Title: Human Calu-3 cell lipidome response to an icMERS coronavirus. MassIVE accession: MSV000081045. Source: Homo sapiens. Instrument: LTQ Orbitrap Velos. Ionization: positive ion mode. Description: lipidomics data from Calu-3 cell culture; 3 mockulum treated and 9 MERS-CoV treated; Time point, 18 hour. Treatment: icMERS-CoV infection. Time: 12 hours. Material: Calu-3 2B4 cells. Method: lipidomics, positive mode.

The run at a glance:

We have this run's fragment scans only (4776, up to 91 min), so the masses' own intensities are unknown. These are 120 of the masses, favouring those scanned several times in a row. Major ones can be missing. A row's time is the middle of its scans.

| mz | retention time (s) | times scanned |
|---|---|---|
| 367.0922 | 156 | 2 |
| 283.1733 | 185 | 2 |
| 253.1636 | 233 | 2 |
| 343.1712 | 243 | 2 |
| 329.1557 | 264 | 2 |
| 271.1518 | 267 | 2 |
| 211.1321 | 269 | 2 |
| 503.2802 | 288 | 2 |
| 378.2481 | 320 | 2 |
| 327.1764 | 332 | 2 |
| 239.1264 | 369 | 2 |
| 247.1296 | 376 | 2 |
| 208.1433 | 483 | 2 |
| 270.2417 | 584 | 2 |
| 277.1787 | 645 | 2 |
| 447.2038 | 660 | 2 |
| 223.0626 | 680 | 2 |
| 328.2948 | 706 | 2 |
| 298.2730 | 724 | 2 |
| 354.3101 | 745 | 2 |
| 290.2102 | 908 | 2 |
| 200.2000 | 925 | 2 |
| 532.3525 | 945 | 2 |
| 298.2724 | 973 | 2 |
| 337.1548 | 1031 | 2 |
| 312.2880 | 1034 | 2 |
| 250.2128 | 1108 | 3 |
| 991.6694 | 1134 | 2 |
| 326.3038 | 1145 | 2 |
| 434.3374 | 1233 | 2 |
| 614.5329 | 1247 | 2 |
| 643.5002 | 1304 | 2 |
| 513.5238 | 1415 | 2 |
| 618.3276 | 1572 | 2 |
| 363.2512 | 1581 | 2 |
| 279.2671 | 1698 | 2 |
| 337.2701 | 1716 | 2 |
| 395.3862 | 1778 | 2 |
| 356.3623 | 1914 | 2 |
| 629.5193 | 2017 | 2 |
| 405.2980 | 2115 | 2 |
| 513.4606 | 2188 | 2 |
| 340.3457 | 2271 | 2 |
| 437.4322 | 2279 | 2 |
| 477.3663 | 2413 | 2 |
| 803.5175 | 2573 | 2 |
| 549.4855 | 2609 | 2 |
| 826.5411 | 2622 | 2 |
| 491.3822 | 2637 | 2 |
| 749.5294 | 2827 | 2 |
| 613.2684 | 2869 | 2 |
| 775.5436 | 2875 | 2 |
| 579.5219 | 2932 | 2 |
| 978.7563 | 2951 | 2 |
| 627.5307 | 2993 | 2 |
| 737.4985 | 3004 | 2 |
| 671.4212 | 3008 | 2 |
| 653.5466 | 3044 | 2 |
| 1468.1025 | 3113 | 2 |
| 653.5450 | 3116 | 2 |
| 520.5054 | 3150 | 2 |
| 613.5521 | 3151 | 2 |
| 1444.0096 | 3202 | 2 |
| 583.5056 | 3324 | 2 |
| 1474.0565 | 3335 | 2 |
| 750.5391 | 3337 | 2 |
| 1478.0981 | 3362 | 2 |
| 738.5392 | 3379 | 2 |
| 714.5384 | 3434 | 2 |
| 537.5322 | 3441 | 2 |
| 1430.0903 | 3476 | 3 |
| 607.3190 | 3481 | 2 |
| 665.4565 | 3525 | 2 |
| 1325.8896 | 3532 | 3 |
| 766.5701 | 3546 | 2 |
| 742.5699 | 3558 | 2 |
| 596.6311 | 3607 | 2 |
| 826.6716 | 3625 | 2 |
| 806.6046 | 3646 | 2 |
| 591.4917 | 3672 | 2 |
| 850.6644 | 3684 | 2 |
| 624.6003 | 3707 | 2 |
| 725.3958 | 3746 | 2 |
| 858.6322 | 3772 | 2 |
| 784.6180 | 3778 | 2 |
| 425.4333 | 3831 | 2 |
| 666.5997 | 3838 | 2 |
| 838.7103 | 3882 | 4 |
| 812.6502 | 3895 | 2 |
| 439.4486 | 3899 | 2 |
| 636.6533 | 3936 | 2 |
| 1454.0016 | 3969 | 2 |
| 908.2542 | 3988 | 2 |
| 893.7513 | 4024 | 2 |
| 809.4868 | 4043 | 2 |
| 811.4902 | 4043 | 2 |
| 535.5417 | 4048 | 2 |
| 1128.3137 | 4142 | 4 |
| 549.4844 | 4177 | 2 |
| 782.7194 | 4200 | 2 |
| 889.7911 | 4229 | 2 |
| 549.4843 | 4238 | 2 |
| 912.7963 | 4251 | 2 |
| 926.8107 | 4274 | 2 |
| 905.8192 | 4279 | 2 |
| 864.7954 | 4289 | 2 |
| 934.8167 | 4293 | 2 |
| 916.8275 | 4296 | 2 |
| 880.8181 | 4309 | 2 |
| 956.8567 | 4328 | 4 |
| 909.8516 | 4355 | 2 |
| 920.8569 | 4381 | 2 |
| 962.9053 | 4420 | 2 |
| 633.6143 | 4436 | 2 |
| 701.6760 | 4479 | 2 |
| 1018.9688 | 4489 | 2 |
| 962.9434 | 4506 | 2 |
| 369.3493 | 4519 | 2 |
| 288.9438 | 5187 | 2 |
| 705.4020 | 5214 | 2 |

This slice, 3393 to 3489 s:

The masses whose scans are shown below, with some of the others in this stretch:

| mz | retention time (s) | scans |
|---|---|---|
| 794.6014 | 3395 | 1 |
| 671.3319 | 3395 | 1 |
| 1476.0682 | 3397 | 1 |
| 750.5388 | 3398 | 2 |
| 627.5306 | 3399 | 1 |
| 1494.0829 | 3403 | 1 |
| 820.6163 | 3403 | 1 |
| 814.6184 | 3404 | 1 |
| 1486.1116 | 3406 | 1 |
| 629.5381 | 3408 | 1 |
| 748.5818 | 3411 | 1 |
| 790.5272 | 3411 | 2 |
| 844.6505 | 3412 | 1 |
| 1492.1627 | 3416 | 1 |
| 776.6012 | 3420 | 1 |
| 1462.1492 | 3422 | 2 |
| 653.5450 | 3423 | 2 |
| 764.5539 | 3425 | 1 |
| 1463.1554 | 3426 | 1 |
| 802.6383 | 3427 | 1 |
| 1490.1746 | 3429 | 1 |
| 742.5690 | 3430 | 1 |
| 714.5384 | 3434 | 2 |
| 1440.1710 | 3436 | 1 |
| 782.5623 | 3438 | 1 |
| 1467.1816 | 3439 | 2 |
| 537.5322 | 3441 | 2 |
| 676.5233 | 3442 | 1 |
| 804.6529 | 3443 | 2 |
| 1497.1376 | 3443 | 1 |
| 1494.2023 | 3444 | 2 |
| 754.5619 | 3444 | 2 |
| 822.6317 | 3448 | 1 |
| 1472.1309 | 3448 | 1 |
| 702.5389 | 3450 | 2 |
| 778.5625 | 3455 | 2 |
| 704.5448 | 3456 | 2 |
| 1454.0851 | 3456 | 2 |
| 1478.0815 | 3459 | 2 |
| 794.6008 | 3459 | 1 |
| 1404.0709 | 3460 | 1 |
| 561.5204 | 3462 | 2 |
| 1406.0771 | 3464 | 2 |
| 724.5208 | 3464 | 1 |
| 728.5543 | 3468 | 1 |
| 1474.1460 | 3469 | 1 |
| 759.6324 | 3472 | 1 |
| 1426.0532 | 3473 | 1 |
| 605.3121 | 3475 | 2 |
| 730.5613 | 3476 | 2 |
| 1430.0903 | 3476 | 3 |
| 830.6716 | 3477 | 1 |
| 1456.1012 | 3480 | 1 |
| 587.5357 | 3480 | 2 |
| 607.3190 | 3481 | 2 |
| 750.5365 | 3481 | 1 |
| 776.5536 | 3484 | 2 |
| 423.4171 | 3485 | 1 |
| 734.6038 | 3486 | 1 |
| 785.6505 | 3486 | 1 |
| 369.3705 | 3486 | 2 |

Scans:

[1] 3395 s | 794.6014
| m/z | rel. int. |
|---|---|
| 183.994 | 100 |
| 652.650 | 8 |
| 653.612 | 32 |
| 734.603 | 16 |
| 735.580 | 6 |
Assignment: Tentative composition C46H85NO7P+. This scan alone may not settle the call. (p = 0.77)

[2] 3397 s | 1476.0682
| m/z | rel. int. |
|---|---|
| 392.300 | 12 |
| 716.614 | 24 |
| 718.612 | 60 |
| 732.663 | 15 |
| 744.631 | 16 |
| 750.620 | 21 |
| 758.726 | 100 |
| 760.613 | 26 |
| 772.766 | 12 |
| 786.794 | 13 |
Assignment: Tentative composition C84H153N2O14P2+. Another ion of the same compound would help confirm this. Much of the strong signal is not assigned to this ion.

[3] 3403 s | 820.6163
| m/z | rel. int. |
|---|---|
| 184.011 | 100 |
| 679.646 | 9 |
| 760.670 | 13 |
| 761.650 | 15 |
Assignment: Tentative composition C48H87NO7P+. This scan alone may not settle the call. Much of the strong signal is not assigned to this ion.

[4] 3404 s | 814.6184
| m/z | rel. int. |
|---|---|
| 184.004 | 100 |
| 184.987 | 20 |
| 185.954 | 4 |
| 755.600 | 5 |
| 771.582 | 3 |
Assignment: Tentative composition C46H87NO8P+. The selected precursor is its M+2 isotope peak.

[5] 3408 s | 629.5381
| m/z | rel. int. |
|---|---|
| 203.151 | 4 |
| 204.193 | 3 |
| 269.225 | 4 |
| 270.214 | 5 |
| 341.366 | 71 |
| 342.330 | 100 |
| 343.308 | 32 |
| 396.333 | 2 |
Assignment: Tentative composition C41H71O4+. The selected precursor is its M+2 isotope peak.

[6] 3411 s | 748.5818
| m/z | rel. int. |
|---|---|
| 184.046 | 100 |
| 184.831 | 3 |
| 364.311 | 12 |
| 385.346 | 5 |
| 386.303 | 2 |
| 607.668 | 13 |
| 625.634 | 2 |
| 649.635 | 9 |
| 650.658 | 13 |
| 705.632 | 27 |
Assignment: Tentative composition C41H83NO8P+.

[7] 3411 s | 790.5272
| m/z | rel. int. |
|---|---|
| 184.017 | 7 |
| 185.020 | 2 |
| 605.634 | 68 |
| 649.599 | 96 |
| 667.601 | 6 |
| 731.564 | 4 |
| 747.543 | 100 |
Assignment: Tentative composition C43H78NNaO8P+. This scan alone may not settle the call. Much of the strong signal is not assigned to this ion.

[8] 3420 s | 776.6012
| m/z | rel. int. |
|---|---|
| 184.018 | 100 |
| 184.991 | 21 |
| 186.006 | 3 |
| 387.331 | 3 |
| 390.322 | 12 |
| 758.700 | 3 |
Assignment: Tentative composition C46H82NO8+. This scan alone may not settle the call. Much of the strong signal is not assigned to this ion.

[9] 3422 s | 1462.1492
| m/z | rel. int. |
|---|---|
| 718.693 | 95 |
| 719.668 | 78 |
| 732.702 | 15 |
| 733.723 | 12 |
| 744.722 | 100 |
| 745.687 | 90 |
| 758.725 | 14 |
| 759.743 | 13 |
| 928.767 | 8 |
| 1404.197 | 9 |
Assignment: Composition C80H164N2NaO14P2+; not identified further. Another ion of the same compound would help confirm this. Much of the strong signal is not assigned to this ion.

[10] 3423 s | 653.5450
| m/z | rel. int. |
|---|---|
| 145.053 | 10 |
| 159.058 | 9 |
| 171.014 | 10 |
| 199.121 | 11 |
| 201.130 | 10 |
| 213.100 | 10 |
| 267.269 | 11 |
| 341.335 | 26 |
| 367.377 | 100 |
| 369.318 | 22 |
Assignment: Composition C43H73O4+; not identified further. This scan alone may not settle the call.

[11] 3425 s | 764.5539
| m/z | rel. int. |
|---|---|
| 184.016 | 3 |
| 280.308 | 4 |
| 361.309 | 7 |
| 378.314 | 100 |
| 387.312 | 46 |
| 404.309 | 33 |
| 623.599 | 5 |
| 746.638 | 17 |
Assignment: Composition C44H79NO7P+; not identified further. (p = 0.92). Likely class: Glycerophospholipids. This scan alone may not settle the call.
Peak assignments: 361.309 C24H41O2+; 387.312 C25H41NO2+•

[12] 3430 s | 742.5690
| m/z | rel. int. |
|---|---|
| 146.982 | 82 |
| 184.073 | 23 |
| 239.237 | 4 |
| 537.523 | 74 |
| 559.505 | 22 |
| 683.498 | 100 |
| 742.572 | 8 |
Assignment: Tentative composition C40H82NNaO7P+. (p = 0.71). Likely class: Glycerophospholipids.
Peak assignments: 146.982 C2H5NaO4P+; 537.523 C35H69O3+; 683.498 C37H73NaO7P+ (loss of C3H9N); 742.572 precursor

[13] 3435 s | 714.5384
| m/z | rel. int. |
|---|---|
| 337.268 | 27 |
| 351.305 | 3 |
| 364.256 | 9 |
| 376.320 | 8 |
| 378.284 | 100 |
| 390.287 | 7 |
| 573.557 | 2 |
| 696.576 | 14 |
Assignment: Tentative composition C40H77NO7P+.

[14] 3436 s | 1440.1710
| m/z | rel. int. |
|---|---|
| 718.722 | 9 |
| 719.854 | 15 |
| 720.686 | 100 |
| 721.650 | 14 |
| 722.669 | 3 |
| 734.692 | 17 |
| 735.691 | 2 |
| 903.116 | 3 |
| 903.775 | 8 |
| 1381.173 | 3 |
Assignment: Tentative composition C80H165N2O14P2+. Another ion of the same compound would help confirm this. Much of the strong signal is not assigned to this ion.

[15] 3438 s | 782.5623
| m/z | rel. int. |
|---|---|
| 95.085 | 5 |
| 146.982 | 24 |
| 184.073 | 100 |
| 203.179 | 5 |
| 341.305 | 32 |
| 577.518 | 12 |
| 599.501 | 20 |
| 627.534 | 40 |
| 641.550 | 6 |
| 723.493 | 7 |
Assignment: Tentative composition C42H82NNaO8P+. (p = 0.84). Likely class: Glycerophospholipids.
Peak assignments: 95.085 C7H11+; 146.982 C2H5NaO4P+; 203.179 C15H23+; 341.305 C21H41O3+; 723.493 C39H73NaO8P+ (loss of C3H9N)

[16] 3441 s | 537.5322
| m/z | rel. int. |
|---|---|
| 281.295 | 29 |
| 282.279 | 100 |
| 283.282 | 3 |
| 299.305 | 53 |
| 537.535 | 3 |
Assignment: Tentatively N-[2-(hexadecanoylamino)ethyl]hexadecanamide, CCCCCCCCCCCCCCCC(=O)NCCNC(=O)CCCCCCCCCCCCCCC or a related isomer (C34H68N2O2, [M+H]+). (p = 0.68). Likely class: Fatty Acyls.
Peak assignments: 281.295 C18H37N2+; 282.279 C18H36NO+; 299.305 C18H39N2O+; 537.535 precursor

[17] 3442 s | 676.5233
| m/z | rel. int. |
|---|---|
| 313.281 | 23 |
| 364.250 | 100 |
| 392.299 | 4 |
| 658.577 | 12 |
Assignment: Composition C37H75NO7P+; not identified further. (p = 0.97) Likely class: Glycerophospholipids. This scan alone may not settle the call.

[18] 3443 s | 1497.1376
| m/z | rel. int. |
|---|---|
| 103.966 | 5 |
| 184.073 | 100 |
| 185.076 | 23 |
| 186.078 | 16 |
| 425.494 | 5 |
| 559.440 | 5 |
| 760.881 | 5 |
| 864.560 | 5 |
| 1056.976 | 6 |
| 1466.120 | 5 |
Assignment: Tentative composition C82H164NO17P2+. This scan alone may not settle the call. (p = 0.79).
Peak assignments: 184.073 C5H15NO4P+

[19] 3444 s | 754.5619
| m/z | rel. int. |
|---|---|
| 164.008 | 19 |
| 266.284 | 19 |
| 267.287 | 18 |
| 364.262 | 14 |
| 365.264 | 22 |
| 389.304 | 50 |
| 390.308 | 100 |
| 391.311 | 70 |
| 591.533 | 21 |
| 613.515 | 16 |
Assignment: Unknown.

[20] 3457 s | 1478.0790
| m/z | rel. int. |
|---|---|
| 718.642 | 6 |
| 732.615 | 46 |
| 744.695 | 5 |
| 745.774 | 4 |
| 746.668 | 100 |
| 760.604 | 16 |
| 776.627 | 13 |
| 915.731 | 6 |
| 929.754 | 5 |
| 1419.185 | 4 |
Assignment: Tentative composition C82H156N2NaO14P2+. Another ion of the same compound would help confirm this. Much of the strong signal is not assigned to this ion.

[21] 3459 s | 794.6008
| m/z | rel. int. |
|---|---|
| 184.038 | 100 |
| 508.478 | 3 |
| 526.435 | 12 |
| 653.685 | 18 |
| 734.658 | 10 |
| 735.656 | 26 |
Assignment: Tentatively the lipid PC 38:3 (C46H86NO8P, [M+H-H2O]+). This scan alone may not settle the call. (p = 0.67).
Peak assignments: 184.038 C11H6NO2+

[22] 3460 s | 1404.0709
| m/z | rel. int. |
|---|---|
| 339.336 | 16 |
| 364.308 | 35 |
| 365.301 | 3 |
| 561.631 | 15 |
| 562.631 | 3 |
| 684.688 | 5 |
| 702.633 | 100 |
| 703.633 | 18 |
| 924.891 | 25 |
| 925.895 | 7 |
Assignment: Composition C78H153N2O14P2+; not identified further. Another ion of the same compound would help confirm this. Much of the strong signal is not assigned to this ion.

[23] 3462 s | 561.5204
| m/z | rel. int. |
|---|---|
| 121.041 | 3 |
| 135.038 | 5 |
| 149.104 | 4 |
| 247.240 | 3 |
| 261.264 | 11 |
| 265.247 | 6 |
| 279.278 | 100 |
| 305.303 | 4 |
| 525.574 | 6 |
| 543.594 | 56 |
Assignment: Tentative composition C37H69O3+. This scan alone may not settle the call. Much of the strong signal is not assigned to this ion.

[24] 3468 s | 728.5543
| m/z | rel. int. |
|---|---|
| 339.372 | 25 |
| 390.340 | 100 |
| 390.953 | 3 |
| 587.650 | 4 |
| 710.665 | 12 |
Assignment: Tentative composition C41H79NO7P+. This scan alone may not settle the call. (p = 0.72)

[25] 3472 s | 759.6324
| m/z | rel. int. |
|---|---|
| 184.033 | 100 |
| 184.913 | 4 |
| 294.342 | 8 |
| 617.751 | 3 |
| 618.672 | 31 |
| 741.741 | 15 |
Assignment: Tentative composition C43H88N2O6P+. This scan alone may not settle the call.

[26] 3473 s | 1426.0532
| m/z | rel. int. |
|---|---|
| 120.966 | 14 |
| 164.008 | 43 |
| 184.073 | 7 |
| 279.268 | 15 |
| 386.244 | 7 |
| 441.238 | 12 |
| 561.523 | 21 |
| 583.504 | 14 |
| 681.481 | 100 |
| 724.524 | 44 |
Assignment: Tentative composition C78H152N2NaO14P2+. Another ion of the same compound would help confirm this. Much of the strong signal is not assigned to this ion.

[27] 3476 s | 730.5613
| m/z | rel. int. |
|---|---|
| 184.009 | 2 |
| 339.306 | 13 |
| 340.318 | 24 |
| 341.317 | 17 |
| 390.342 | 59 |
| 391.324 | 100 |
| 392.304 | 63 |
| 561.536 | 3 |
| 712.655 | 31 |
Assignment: Tentatively the lipid PE 36:1 (C41H80NO8P, [M+H-H2O]+). The selected precursor is its M+2 isotope peak. (p = 0.56)

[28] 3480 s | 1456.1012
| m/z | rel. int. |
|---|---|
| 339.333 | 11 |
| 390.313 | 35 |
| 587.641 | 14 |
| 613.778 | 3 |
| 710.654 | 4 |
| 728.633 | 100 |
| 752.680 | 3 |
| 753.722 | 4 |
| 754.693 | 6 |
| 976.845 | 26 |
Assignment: Tentative composition C82H157N2O14P2+. Another ion of the same compound would help confirm this. Much of the strong signal is not assigned to this ion.

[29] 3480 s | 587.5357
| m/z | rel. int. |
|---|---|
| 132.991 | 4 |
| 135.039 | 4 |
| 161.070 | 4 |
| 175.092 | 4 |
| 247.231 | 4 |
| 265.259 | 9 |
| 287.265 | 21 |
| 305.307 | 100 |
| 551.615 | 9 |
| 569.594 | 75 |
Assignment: Tentative composition C39H71O3+. This scan alone may not settle the call. Much of the strong signal is not assigned to this ion.

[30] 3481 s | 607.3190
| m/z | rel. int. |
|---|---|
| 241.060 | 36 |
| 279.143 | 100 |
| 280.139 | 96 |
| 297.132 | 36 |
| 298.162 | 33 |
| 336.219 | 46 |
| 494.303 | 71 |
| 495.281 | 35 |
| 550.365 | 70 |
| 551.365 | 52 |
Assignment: Tentative composition C33H51O6P2+. The selected precursor is its M+2 isotope peak.

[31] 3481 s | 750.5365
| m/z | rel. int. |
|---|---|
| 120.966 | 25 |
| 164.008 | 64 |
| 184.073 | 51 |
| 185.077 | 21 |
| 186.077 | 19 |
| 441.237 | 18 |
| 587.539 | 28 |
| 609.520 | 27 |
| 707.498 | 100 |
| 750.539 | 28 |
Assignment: Tentative composition C41H78NNaO7P+. (p = 0.89). Likely class: Glycerophospholipids. This scan alone may not settle the call.
Peak assignments: 164.008 C2H8NNaO4P+; 441.237 C21H39NaO6P+; 609.520 C39H70NaO3+; 707.498 C39H73NaO7P+ (loss of C2H5N); 750.539 precursor

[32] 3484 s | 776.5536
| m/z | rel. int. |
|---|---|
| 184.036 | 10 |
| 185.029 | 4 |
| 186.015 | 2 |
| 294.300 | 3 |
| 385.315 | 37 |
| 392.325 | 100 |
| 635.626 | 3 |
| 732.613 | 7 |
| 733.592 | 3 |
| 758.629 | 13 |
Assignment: Tentative composition C45H79NO7P+. This scan alone may not settle the call.

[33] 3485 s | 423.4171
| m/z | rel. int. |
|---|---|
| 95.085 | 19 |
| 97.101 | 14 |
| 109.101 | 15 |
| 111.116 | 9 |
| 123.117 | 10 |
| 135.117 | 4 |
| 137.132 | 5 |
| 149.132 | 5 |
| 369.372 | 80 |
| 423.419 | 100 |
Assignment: Formula only (level 4): C28H54O2, [M+H]+.
Peak assignments: 95.085 C7H11+; 97.101 C7H13+; 109.101 C8H13+; 111.116 C8H15+; 123.117 C9H15+; 135.117 C10H15+; 137.132 C10H17+; 149.132 C11H17+; 369.372 C24H49O2+ (loss of C4H6); 423.419 precursor

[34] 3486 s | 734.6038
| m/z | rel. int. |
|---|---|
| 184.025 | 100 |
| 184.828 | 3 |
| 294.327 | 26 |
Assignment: Tentative composition C41H85NO7P+. This scan alone may not settle the call.

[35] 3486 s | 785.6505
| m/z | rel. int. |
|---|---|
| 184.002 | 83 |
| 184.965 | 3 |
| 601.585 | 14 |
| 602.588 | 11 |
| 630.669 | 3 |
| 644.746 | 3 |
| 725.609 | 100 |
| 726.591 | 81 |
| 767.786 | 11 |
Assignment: Probably SM 40:2;O2, C45H89N2O6P, as [M+H]+. (p = 0.76).
Peak assignments: 602.588 C40H76NO2+

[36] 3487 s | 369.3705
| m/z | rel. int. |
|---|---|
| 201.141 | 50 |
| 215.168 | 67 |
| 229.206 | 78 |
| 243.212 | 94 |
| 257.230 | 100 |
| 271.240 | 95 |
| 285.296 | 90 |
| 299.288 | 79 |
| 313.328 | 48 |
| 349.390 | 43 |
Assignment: Tentative composition C24H49O2+. Much of the strong signal is not assigned to this ion.

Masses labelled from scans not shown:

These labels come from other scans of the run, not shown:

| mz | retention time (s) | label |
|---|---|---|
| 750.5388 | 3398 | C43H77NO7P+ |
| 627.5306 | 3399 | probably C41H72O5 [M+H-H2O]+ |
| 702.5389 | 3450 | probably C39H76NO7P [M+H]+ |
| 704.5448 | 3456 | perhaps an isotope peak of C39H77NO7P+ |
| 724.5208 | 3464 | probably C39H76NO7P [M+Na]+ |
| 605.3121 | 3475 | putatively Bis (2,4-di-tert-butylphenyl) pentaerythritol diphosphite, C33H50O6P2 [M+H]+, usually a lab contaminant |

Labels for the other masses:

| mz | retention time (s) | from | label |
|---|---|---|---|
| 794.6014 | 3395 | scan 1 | tentatively C46H85NO7P+ |
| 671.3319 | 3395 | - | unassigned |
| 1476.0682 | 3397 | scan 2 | tentatively C84H153N2O14P2+ (the spectrum may be mixed) |
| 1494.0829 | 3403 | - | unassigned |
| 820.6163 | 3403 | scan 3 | tentatively C48H87NO7P+ (the spectrum may be mixed) |
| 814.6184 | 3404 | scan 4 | perhaps an isotope peak of C46H87NO8P+ |
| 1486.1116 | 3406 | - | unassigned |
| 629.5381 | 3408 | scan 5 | perhaps an isotope peak of C41H71O4+ |
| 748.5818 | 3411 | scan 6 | tentatively C41H83NO8P+ |
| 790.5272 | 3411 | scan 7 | tentatively C43H78NNaO8P+ (the spectrum may be mixed) |
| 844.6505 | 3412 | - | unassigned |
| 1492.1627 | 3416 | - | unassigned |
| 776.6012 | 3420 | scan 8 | tentatively C46H82NO8+ (the spectrum may be mixed) |
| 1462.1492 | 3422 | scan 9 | probably C80H164N2NaO14P2+ (the spectrum may be mixed) |
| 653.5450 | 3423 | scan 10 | probably C43H73O4+ |
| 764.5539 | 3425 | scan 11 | probably C44H79NO7P+ |
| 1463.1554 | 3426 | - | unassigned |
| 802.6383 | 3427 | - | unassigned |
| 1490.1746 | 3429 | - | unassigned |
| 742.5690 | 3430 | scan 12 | tentatively C40H82NNaO7P+ |
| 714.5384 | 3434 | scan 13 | tentatively C40H77NO7P+ |
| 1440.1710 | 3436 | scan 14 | tentatively C80H165N2O14P2+ (the spectrum may be mixed) |
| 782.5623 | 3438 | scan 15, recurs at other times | tentatively C42H82NNaO8P+ (perhaps background, or a peak's tail) |
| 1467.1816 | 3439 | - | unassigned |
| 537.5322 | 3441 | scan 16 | tentatively N-[2-(hexadecanoylamino)ethyl]hexadecanamide or an isomer, C34H68N2O2 [M+H]+, usually a lab contaminant |
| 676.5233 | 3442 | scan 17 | probably C37H75NO7P+ |
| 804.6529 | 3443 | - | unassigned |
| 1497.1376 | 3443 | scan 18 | tentatively C82H164NO17P2+ |
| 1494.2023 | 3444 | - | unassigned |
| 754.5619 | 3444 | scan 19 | unassigned |
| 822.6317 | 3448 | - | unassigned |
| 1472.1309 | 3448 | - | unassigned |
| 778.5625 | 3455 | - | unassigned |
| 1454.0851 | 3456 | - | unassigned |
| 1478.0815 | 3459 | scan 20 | tentatively C82H156N2NaO14P2+ (the spectrum may be mixed) |
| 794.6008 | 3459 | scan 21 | tentatively PC 38:3, C46H86NO8P [M+H-H2O]+ |
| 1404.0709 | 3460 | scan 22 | probably C78H153N2O14P2+ (the spectrum may be mixed) |
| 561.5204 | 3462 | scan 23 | tentatively C37H69O3+ (the spectrum may be mixed) |
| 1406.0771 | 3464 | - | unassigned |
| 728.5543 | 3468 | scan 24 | tentatively C41H79NO7P+ |
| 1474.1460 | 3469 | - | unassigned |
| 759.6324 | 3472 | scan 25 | tentatively C43H88N2O6P+ |
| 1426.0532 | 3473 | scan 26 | tentatively C78H152N2NaO14P2+ (the spectrum may be mixed) |
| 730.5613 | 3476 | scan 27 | perhaps an isotope peak of C41H79NO7P+ |
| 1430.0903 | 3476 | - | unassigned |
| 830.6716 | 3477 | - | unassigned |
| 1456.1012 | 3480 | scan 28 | tentatively C82H157N2O14P2+ (the spectrum may be mixed) |
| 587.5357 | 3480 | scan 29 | tentatively C39H71O3+ (the spectrum may be mixed) |
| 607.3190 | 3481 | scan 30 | perhaps an isotope peak of C33H51O6P2+ |
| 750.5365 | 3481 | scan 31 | tentatively C41H78NNaO7P+ |
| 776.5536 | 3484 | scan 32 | tentatively C45H79NO7P+ |
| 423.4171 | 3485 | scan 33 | probably C28H54O2 [M+H]+ |
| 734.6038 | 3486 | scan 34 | tentatively C41H85NO7P+ |
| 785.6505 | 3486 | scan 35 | likely SM 40:2;O2, C45H89N2O6P [M+H]+ |
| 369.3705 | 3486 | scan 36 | tentatively C24H49O2+ (the spectrum may be mixed) |